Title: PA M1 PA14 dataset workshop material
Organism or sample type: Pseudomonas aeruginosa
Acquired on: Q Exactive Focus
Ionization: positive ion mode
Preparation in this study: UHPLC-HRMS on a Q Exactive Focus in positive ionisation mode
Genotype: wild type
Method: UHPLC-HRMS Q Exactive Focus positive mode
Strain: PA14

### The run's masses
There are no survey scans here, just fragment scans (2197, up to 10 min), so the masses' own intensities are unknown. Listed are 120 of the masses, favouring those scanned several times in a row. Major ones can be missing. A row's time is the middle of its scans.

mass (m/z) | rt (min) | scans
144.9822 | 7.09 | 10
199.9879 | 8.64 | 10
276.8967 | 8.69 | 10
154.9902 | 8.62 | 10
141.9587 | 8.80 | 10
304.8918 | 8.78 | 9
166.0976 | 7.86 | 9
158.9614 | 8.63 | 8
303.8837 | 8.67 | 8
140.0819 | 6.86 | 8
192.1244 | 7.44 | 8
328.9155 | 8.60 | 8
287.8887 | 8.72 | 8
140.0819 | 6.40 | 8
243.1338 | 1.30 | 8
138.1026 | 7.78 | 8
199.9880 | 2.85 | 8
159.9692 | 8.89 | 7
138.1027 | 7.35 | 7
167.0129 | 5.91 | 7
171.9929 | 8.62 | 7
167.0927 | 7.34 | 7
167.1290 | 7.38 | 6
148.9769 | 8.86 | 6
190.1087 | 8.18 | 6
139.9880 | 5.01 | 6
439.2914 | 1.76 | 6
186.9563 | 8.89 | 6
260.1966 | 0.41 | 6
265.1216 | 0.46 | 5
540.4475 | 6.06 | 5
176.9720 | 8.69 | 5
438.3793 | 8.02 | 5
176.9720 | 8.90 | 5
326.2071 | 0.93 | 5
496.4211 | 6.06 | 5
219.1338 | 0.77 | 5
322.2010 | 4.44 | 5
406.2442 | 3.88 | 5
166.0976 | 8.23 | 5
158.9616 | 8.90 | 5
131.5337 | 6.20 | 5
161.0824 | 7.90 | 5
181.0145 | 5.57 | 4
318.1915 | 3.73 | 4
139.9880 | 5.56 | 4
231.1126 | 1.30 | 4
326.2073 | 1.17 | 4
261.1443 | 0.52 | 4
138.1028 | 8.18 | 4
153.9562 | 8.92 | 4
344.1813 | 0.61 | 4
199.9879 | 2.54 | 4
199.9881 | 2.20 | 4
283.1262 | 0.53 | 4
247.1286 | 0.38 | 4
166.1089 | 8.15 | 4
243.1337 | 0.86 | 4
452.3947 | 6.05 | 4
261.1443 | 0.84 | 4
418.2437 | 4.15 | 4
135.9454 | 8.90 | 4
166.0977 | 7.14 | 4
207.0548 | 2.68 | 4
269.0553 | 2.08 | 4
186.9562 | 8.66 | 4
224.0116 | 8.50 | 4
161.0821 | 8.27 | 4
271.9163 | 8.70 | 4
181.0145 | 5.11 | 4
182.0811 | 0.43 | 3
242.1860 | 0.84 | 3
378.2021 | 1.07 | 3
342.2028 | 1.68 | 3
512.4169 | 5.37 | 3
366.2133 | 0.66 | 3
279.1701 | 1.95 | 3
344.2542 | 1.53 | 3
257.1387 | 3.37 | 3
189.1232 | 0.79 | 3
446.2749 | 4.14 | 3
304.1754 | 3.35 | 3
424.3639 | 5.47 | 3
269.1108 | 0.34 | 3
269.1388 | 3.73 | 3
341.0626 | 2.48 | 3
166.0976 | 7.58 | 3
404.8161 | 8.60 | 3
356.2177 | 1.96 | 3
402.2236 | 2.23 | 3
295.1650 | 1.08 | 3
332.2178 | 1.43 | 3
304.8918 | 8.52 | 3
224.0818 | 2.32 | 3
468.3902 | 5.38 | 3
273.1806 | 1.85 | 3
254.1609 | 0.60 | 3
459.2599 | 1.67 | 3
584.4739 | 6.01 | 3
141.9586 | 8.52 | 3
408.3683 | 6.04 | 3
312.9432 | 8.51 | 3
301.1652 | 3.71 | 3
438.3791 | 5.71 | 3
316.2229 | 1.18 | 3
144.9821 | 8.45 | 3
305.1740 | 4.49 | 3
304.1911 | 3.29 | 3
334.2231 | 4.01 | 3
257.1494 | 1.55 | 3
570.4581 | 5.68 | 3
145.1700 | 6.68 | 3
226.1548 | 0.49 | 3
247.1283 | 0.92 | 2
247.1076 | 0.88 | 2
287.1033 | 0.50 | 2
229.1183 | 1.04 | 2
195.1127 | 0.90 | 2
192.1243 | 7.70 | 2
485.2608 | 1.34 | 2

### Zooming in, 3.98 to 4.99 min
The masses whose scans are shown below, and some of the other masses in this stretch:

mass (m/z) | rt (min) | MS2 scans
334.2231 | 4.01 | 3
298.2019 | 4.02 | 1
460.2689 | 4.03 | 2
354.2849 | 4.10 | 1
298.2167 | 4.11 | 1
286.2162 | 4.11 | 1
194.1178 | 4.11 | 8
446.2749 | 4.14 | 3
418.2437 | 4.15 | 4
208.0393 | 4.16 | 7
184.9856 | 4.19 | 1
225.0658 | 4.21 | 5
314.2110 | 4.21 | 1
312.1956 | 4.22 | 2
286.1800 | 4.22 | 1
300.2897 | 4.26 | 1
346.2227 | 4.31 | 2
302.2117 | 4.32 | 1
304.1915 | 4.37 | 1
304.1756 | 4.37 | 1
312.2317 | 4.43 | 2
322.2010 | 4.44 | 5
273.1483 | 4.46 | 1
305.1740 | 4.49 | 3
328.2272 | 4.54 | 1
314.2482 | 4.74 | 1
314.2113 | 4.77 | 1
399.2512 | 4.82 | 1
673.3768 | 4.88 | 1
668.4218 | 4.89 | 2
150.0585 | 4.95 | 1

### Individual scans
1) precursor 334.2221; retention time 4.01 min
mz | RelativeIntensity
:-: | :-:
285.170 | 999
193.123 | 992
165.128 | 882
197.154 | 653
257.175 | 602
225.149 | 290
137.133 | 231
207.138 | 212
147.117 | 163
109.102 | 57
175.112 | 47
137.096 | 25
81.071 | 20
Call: Likely formula C16H28O6 ([M+NH4]+, ion C16H32NO6+). Estimated probability 0.99.
Annotated peaks:
- 285.170 C15H25O5+
- 257.175 C14H25O4+ (loss of C2H7NO2)
- 225.149 C13H21O3+
- 207.138 C13H19O2+
- 197.154 C12H21O2+
- 175.112 C12H15O+
- 165.128 C11H17O+
- 147.117 C11H15+
- 137.133 C10H17+
- 109.102 C8H13+
Possible structures for C16H28O6 [M+NH4]+ (probability):
- trimethyl 1,3,5-trimethylheptane-1,3,5-tricarboxylate, CCC(C)(CC(C)(CC(C)C(=O)OC)C(=O)OC)C(=O)OC, p=0.18
- trimethyl decane-1,2,3-tricarboxylate, CCCCCCCC(C(=O)OC)C(CC(=O)OC)C(=O)OC, p=0.04
- none of these, p=0.78

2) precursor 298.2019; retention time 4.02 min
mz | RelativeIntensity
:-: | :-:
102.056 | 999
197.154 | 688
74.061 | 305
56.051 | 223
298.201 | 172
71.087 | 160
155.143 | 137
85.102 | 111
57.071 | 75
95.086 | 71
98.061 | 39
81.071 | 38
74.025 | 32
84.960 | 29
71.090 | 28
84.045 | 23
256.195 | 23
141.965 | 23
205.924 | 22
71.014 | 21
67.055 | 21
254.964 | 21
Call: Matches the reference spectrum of 3-oxo-C12 homoserine lactone. Formula C16H27NO4, ion [M+H]+, structure CCCCCCCCCC(=O)CC(=O)NC1CCOC1=O. Belongs to Carboxylic acids and derivatives.
Annotated peaks:
- 298.201 C16H28NO4+ precursor
- 197.154 C12H21O2+ (*C(=O)CC(=O)CCCCCCCCC)
- 155.143 C10H19O+ (*C(=O)CCCCCCCCC)
- 102.056 C4H8NO2+ (*NC1CCOC1=O)
- 98.061 C5H8NO+
- 95.086 C7H11+
- 85.102 C6H13+ (*CCCCCC)
- 84.045 C4H6NO+
- 81.071 C6H9+
- 74.061 C3H8NO+
- 74.025 C2H4NO2+
- 71.014 C3H3O2+
- 57.071 C4H9+ (*CCCC)

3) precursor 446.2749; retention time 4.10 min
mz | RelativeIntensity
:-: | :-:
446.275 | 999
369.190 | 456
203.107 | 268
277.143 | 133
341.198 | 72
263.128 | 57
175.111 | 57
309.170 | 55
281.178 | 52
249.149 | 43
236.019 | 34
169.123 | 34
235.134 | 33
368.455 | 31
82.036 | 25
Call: Tentative formulas, best first: C22H40NO8+, score 0.41.

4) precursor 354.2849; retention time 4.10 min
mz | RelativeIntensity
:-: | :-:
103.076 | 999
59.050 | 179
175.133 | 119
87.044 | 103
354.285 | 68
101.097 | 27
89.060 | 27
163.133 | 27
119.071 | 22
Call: Likely formula C17H36O6 ([M+NH4]+, ion C17H40NO6+). Estimated probability 0.95. Class: Organooxygen compounds.
Annotated peaks:
- 354.285 C17H40NO6+ precursor
- 175.133 C9H19O3+
- 103.076 C5H11O2+
- 87.044 C4H7O2+
- 59.050 C3H7O+
Possible structures for C17H36O6 [M+NH4]+ (probability):
- CCCCOCCOCCOCOCCOCCOCCCC, p=0.42
- none of these, p=0.58

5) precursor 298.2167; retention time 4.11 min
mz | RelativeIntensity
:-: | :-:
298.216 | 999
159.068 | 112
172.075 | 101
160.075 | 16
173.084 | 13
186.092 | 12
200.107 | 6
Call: [M+H]+ of C20H27NO; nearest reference CCCCCCCCC=CCc1cc(=O)c2ccccc2[nH]1, or a close isomer. The spectrum does not place double bonds or branches.
Annotated peaks:
- 298.216 C20H28NO+ precursor
- 200.107 C13H14NO+ (loss of C7H14)
- 186.092 C12H12NO+
- 173.084 C11H11NO+•
- 172.075 C11H10NO+
- 160.075 C10H10NO+
- 159.068 C10H9NO+•

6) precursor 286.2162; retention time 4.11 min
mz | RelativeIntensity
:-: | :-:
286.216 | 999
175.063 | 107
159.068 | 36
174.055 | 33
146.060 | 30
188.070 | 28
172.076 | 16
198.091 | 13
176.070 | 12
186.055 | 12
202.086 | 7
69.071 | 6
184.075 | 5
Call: Likely formula C19H27NO ([M+H]+, ion C19H28NO+).

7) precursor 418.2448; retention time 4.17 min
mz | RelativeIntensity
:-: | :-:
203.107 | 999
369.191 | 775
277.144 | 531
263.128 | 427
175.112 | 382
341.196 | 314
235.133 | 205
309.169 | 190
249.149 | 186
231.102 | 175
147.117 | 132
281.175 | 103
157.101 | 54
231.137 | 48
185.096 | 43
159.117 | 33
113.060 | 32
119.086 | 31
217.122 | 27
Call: Likely formula C20H32O8 ([M+NH4]+, ion C20H36NO8+). Estimated probability 0.88.
Annotated peaks:
- 369.191 C19H29O7+
- 341.196 C18H29O6+ (loss of C2H7NO2)
- 309.169 C17H25O5+
- 281.175 C16H25O4+
- 203.107 C13H15O2+
- 185.096 C13H13O+
- 175.112 C12H15O+
- 157.101 C12H13+
- 147.117 C11H15+

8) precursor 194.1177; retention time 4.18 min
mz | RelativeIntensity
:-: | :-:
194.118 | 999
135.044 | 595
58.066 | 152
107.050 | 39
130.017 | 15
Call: [M]+ of C11H16NO2; best candidate, uncertain: (4-carboxyphenyl)methyl-trimethylazanium, C[N+](C)(C)Cc1ccc(C(=O)O)cc1. Estimated probability 0.58.
Annotated peaks:
- 194.118 C11H16NO2+ precursor
- 135.044 C8H7O2+ (loss of C3H9N)
- 107.050 C7H7O+ (loss of C4H9NO)
- 58.066 C3H8N+
Possible structures for C11H16NO2 [M]+ (probability):
- (4-carboxyphenyl)methyl-trimethylazanium, C[N+](C)(C)Cc1ccc(C(=O)O)cc1, p=0.58
- (3-carboxyphenyl)methyl-trimethylazanium, C[N+](C)(C)Cc1cccc(C(=O)O)c1, p=0.06
- none of these, p=0.36

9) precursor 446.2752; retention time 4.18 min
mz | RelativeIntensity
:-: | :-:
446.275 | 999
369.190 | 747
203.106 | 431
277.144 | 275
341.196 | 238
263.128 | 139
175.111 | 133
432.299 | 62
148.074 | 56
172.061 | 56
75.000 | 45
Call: Tentative formulas, best first: C22H40NO8+, score 0.47.

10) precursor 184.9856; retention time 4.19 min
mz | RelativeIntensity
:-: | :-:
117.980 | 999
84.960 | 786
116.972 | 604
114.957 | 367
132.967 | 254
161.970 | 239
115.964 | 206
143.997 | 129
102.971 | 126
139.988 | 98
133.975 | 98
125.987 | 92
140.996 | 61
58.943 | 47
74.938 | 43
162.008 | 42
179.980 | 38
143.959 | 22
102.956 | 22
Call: Likely inorganic or metal-containing ion. Estimated probability 0.80.

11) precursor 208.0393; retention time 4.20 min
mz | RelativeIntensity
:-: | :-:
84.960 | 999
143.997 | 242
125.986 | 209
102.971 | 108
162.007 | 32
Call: Probably not a sample metabolite as such: calcium adduct ion, CaC7H10N3O2+. Estimated probability 0.80.

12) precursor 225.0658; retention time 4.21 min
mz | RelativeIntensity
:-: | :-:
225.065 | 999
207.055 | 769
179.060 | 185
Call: [M+H]+ of C13H8N2O2, probably phenazine-1-carboxylic acid, O=C(O)c1cccc2nc3ccccc3nc12. Estimated probability 0.90. Class: Diazanaphthalenes.
Annotated peaks:
- 225.065 C13H9N2O2+ precursor
- 207.055 C13H7N2O+ (loss of H2O)
- 179.060 C12H7N2+ (loss of CH2O2)
Possible structures for C13H8N2O2 [M+H]+ (probability):
- phenazine-1-carboxylic acid, O=C(O)c1cccc2nc3ccccc3nc12, p=0.90
- none of these, p=0.10

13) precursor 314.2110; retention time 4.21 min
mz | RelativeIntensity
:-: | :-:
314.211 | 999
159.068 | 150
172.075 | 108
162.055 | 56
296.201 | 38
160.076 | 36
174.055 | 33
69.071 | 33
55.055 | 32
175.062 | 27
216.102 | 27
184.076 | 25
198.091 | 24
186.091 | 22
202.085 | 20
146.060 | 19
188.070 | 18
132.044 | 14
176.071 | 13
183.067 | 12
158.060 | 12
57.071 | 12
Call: Likely formula C20H27NO2 ([M+H]+, ion C20H28NO2+). Estimated probability 0.90. Class: Quinolines and derivatives.
Annotated peaks:
- 314.211 C20H28NO2+ precursor
- 296.201 C20H26NO+ (loss of H2O)
- 216.102 C13H14NO2+ (loss of C7H14)
- 202.085 C12H12NO2+
- 198.091 C13H12NO+
- 188.070 C11H10NO2+
- 186.091 C12H12NO+
- 184.076 C12H10NO+
- 176.071 C10H10NO2+
- 175.062 C10H9NO2+•
- 174.055 C10H8NO2+
- 172.075 C11H10NO+
- 162.055 C9H8NO2+
- 160.076 C10H10NO+
- 159.068 C10H9NO+•
- 158.060 C10H8NO+
- 146.060 C9H8NO+
- 132.044 C8H6NO+
- 69.071 C5H9+
- 57.071 C4H9+
- 55.055 C4H7+

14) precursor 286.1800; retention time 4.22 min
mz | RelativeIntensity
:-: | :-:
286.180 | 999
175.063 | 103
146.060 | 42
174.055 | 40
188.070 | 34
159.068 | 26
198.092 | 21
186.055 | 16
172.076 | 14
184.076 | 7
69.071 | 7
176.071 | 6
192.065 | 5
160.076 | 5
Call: [M+H]+ of C18H23NO2; best candidate, uncertain: 1-hydroxy-2-(non-1-en-1-yl)quinolin-4-one, CCCCCCCC=Cc1cc(=O)c2ccccc2n1O. Estimated probability 0.57.
Annotated peaks:
- 286.180 C18H24NO2+ precursor
- 198.092 C13H12NO+ (loss of C5H12O)
- 188.070 C11H10NO2+ (loss of C7H14)
- 186.055 C11H8NO2+
- 184.076 C12H10NO+
- 176.071 C10H10NO2+
- 175.063 C10H9NO2+•
- 174.055 C10H8NO2+
- 172.076 C11H10NO+
- 160.076 C10H10NO+
- 159.068 C10H9NO+•
- 146.060 C9H8NO+
- 69.071 C5H9+
Possible structures for C18H23NO2 [M+H]+ (probability):
- 1-hydroxy-2-(non-1-en-1-yl)quinolin-4-one, CCCCCCCC=Cc1cc(=O)c2ccccc2n1O, p=0.57
- CCCCCC=CCc1c(C)c(O)c2ccccc2[n+]1[O-], p=0.13
- none of these, p=0.30

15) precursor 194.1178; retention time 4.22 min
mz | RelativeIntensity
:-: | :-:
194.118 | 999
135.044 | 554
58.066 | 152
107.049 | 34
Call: [M]+ of C11H16NO2; best candidate, uncertain: (4-carboxyphenyl)methyl-trimethylazanium, C[N+](C)(C)Cc1ccc(C(=O)O)cc1. Estimated probability 0.58.
Annotated peaks:
- 194.118 C11H16NO2+ precursor
- 135.044 C8H7O2+ (loss of C3H9N)
- 107.049 C7H7O+ (loss of C4H9NO)
- 58.066 C3H8N+
Possible structures for C11H16NO2 [M]+ (probability):
- (4-carboxyphenyl)methyl-trimethylazanium, C[N+](C)(C)Cc1ccc(C(=O)O)cc1, p=0.58
- (3-carboxyphenyl)methyl-trimethylazanium, C[N+](C)(C)Cc1cccc(C(=O)O)c1, p=0.06
- none of these, p=0.36

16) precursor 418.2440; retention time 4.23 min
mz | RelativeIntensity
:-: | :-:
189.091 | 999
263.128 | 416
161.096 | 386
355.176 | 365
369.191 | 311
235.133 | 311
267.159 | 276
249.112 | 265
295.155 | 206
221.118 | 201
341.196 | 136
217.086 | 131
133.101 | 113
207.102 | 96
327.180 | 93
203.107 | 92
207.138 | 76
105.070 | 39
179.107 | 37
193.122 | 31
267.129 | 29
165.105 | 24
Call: Likely formula C20H32O8 ([M+NH4]+, ion C20H36NO8+). This scan alone may not settle the call. Estimated probability 0.87.
Annotated peaks:
- 369.191 C19H29O7+
- 355.176 C18H27O7+
- 341.196 C18H29O6+ (loss of C2H7NO2)
- 327.180 C17H27O6+ (loss of C3H9NO2)
- 267.159 C15H23O4+
- 221.118 C13H17O3+
- 217.086 C13H13O3+
- 207.138 C13H19O2+
- 207.102 C12H15O3+
- 203.107 C13H15O2+
- 189.091 C12H13O2+
- 161.096 C11H13O+
- 133.101 C10H13+

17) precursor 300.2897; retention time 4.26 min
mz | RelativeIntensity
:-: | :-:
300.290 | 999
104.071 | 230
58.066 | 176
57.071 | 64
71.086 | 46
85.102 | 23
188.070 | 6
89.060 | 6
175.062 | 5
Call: The ion is C18H38NO2+. Estimated probability 1.00.
Annotated peaks:
- 300.290 C18H38NO2+ precursor
- 104.071 C4H10NO2+
- 85.102 C6H13+
- 71.086 C5H11+
- 58.066 C3H8N+
- 57.071 C4H9+
Possible structures (probability):
- laurcetium, CCCCCCCCCCCC[N+](C)(C)CC(=O)OCC as [M]+, p=0.06
- carboxymethyl-dimethyl-tetradecylazanium, CCCCCCCCCCCCCC[N+](C)(C)CC(=O)O as [M+H]+, p=0.04
- none of these, p=0.90

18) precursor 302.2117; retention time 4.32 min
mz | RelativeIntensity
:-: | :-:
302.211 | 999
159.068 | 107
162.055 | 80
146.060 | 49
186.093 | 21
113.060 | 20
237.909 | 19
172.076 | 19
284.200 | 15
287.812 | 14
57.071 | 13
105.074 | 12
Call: Likely formula C19H27NO2 ([M+H]+, ion C19H28NO2+). Estimated probability 0.79.
Annotated peaks:
- 302.211 C19H28NO2+ precursor
- 284.200 C19H26NO+ (loss of H2O)
- 172.076 C11H10NO+
- 162.055 C9H8NO2+
- 159.068 C10H9NO+•
- 146.060 C9H8NO+
- 113.060 C6H9O2+
- 57.071 C4H9+
Possible structures for C19H27NO2 [M+H]+ (probability):
- 2-(10-hydroxydecyl)-1H-quinolin-4-one, O=c1cc(CCCCCCCCCCO)[nH]c2ccccc12, p=0.22
- none of these, p=0.78

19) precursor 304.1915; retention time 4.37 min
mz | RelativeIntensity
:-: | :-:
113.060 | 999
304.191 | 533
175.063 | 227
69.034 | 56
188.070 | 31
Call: Best ion formula, uncertain: C18H26NO3+. This ion alone may not settle the call. Estimated probability 0.68.
Annotated peaks:
- 304.191 C18H26NO3+ precursor
- 175.063 C10H9NO2+•
- 113.060 C6H9O2+
- 69.034 C4H5O+

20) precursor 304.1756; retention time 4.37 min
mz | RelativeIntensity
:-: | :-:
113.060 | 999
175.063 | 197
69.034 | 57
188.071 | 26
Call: The ion is C14H26NO6+. Estimated probability 0.91. Class: Carboxylic acids and derivatives.
Annotated peaks:
- 113.060 C6H9O2+
- 69.034 C4H5O+

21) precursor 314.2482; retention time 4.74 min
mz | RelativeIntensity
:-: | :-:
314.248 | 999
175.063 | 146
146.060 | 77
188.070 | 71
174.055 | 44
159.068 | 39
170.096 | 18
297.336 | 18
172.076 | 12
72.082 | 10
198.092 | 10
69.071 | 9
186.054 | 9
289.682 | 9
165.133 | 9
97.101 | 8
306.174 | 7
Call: Fragments with one fitting formula: 170.096 C12H12N+, 97.101 C7H13+.

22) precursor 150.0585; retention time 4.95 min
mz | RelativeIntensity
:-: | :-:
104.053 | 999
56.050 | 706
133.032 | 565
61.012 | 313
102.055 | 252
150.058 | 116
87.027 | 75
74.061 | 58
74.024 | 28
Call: Methionine, C5H11NO2S, [M+H]+, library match (level 2). SMILES CSCCC(N)C(=O)O No standard was run, so an isomer is possible.
Annotated peaks:
- 150.058 C5H12NO2S+ precursor
- 133.032 C5H9O2S+ (loss of NH3)
- 104.053 C4H10NS+ (loss of CH2O2)
- 102.055 C4H8NO2+ (loss of CH4S)
- 87.027 C4H7S+ (loss of CH5NO2)
- 74.061 C3H8NO+ (loss of C2H4OS)
- 74.024 C2H4NO2+ (loss of C3H8S)
- 61.012 C2H5S+ (loss of C3H7NO2)
- 56.050 C3H6N+ (loss of C2H6O2S)

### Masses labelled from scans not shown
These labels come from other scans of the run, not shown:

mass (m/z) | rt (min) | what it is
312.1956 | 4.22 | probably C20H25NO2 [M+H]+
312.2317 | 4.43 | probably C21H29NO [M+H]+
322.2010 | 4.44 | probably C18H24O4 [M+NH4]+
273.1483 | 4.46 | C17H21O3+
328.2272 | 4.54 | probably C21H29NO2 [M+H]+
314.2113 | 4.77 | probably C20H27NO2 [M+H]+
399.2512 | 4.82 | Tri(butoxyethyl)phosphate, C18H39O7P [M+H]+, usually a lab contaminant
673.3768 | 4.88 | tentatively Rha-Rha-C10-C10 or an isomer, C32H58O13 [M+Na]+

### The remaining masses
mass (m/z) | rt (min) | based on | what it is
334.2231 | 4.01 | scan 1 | probably C16H28O6 [M+NH4]+
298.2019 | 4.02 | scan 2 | putatively 3-oxo-C12 homoserine lactone, C16H27NO4 [M+H]+
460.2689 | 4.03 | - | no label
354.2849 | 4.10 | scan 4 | probably C17H36O6 [M+NH4]+
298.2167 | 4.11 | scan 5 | tentatively CCCCCCCCC=CCc1cc(=O)c2ccccc2[nH]1 or an isomer, C20H27NO [M+H]+
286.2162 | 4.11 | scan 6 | probably C19H27NO [M+H]+
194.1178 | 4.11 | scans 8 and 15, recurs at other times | tentatively (4-carboxyphenyl)methyl-trimethylazanium, C11H16NO2 [M]+, usually a lab contaminant (perhaps background, or a peak's tail)
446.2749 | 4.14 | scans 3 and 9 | no label
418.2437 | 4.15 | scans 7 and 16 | probably C20H32O8 [M+NH4]+
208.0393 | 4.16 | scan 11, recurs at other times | probably a calcium adduct ion (perhaps background, or a peak's tail)
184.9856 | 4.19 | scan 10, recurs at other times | probably an inorganic or metal-containing ion (perhaps background, or a peak's tail)
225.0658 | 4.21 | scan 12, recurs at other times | likely phenazine-1-carboxylic acid, C13H8N2O2 [M+H]+ (perhaps background, or a peak's tail)
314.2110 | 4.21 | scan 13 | probably C20H27NO2 [M+H]+
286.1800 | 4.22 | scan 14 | tentatively 1-hydroxy-2-(non-1-en-1-yl)quinolin-4-one, C18H23NO2 [M+H]+
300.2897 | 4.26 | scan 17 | C18H38NO2+
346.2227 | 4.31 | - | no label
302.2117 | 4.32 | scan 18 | probably C19H27NO2 [M+H]+
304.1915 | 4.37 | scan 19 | tentatively C18H26NO3+
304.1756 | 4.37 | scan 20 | C14H26NO6+
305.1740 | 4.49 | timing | probably [M+H]+ of the molecule that gives 322.2010 (C18H24O4)
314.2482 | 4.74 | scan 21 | no label
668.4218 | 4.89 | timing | probably [M+NH4]+ of the molecule that gives 673.3768 (tentatively Rha-Rha-C10-C10 or an isomer)
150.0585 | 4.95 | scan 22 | putatively Methionine, C5H11NO2S [M+H]+

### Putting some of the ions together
- At 4.44 min, 2 masses probably come from one molecule, C18H24O4: 322.2010 [M+NH4]+ and 305.1740 [M+H]+.
- At 4.88 min, 2 masses probably come from one molecule, tentatively Rha-Rha-C10-C10 or an isomer (C32H58O13): 673.3768 [M+Na]+ and 668.4218 [M+NH4]+.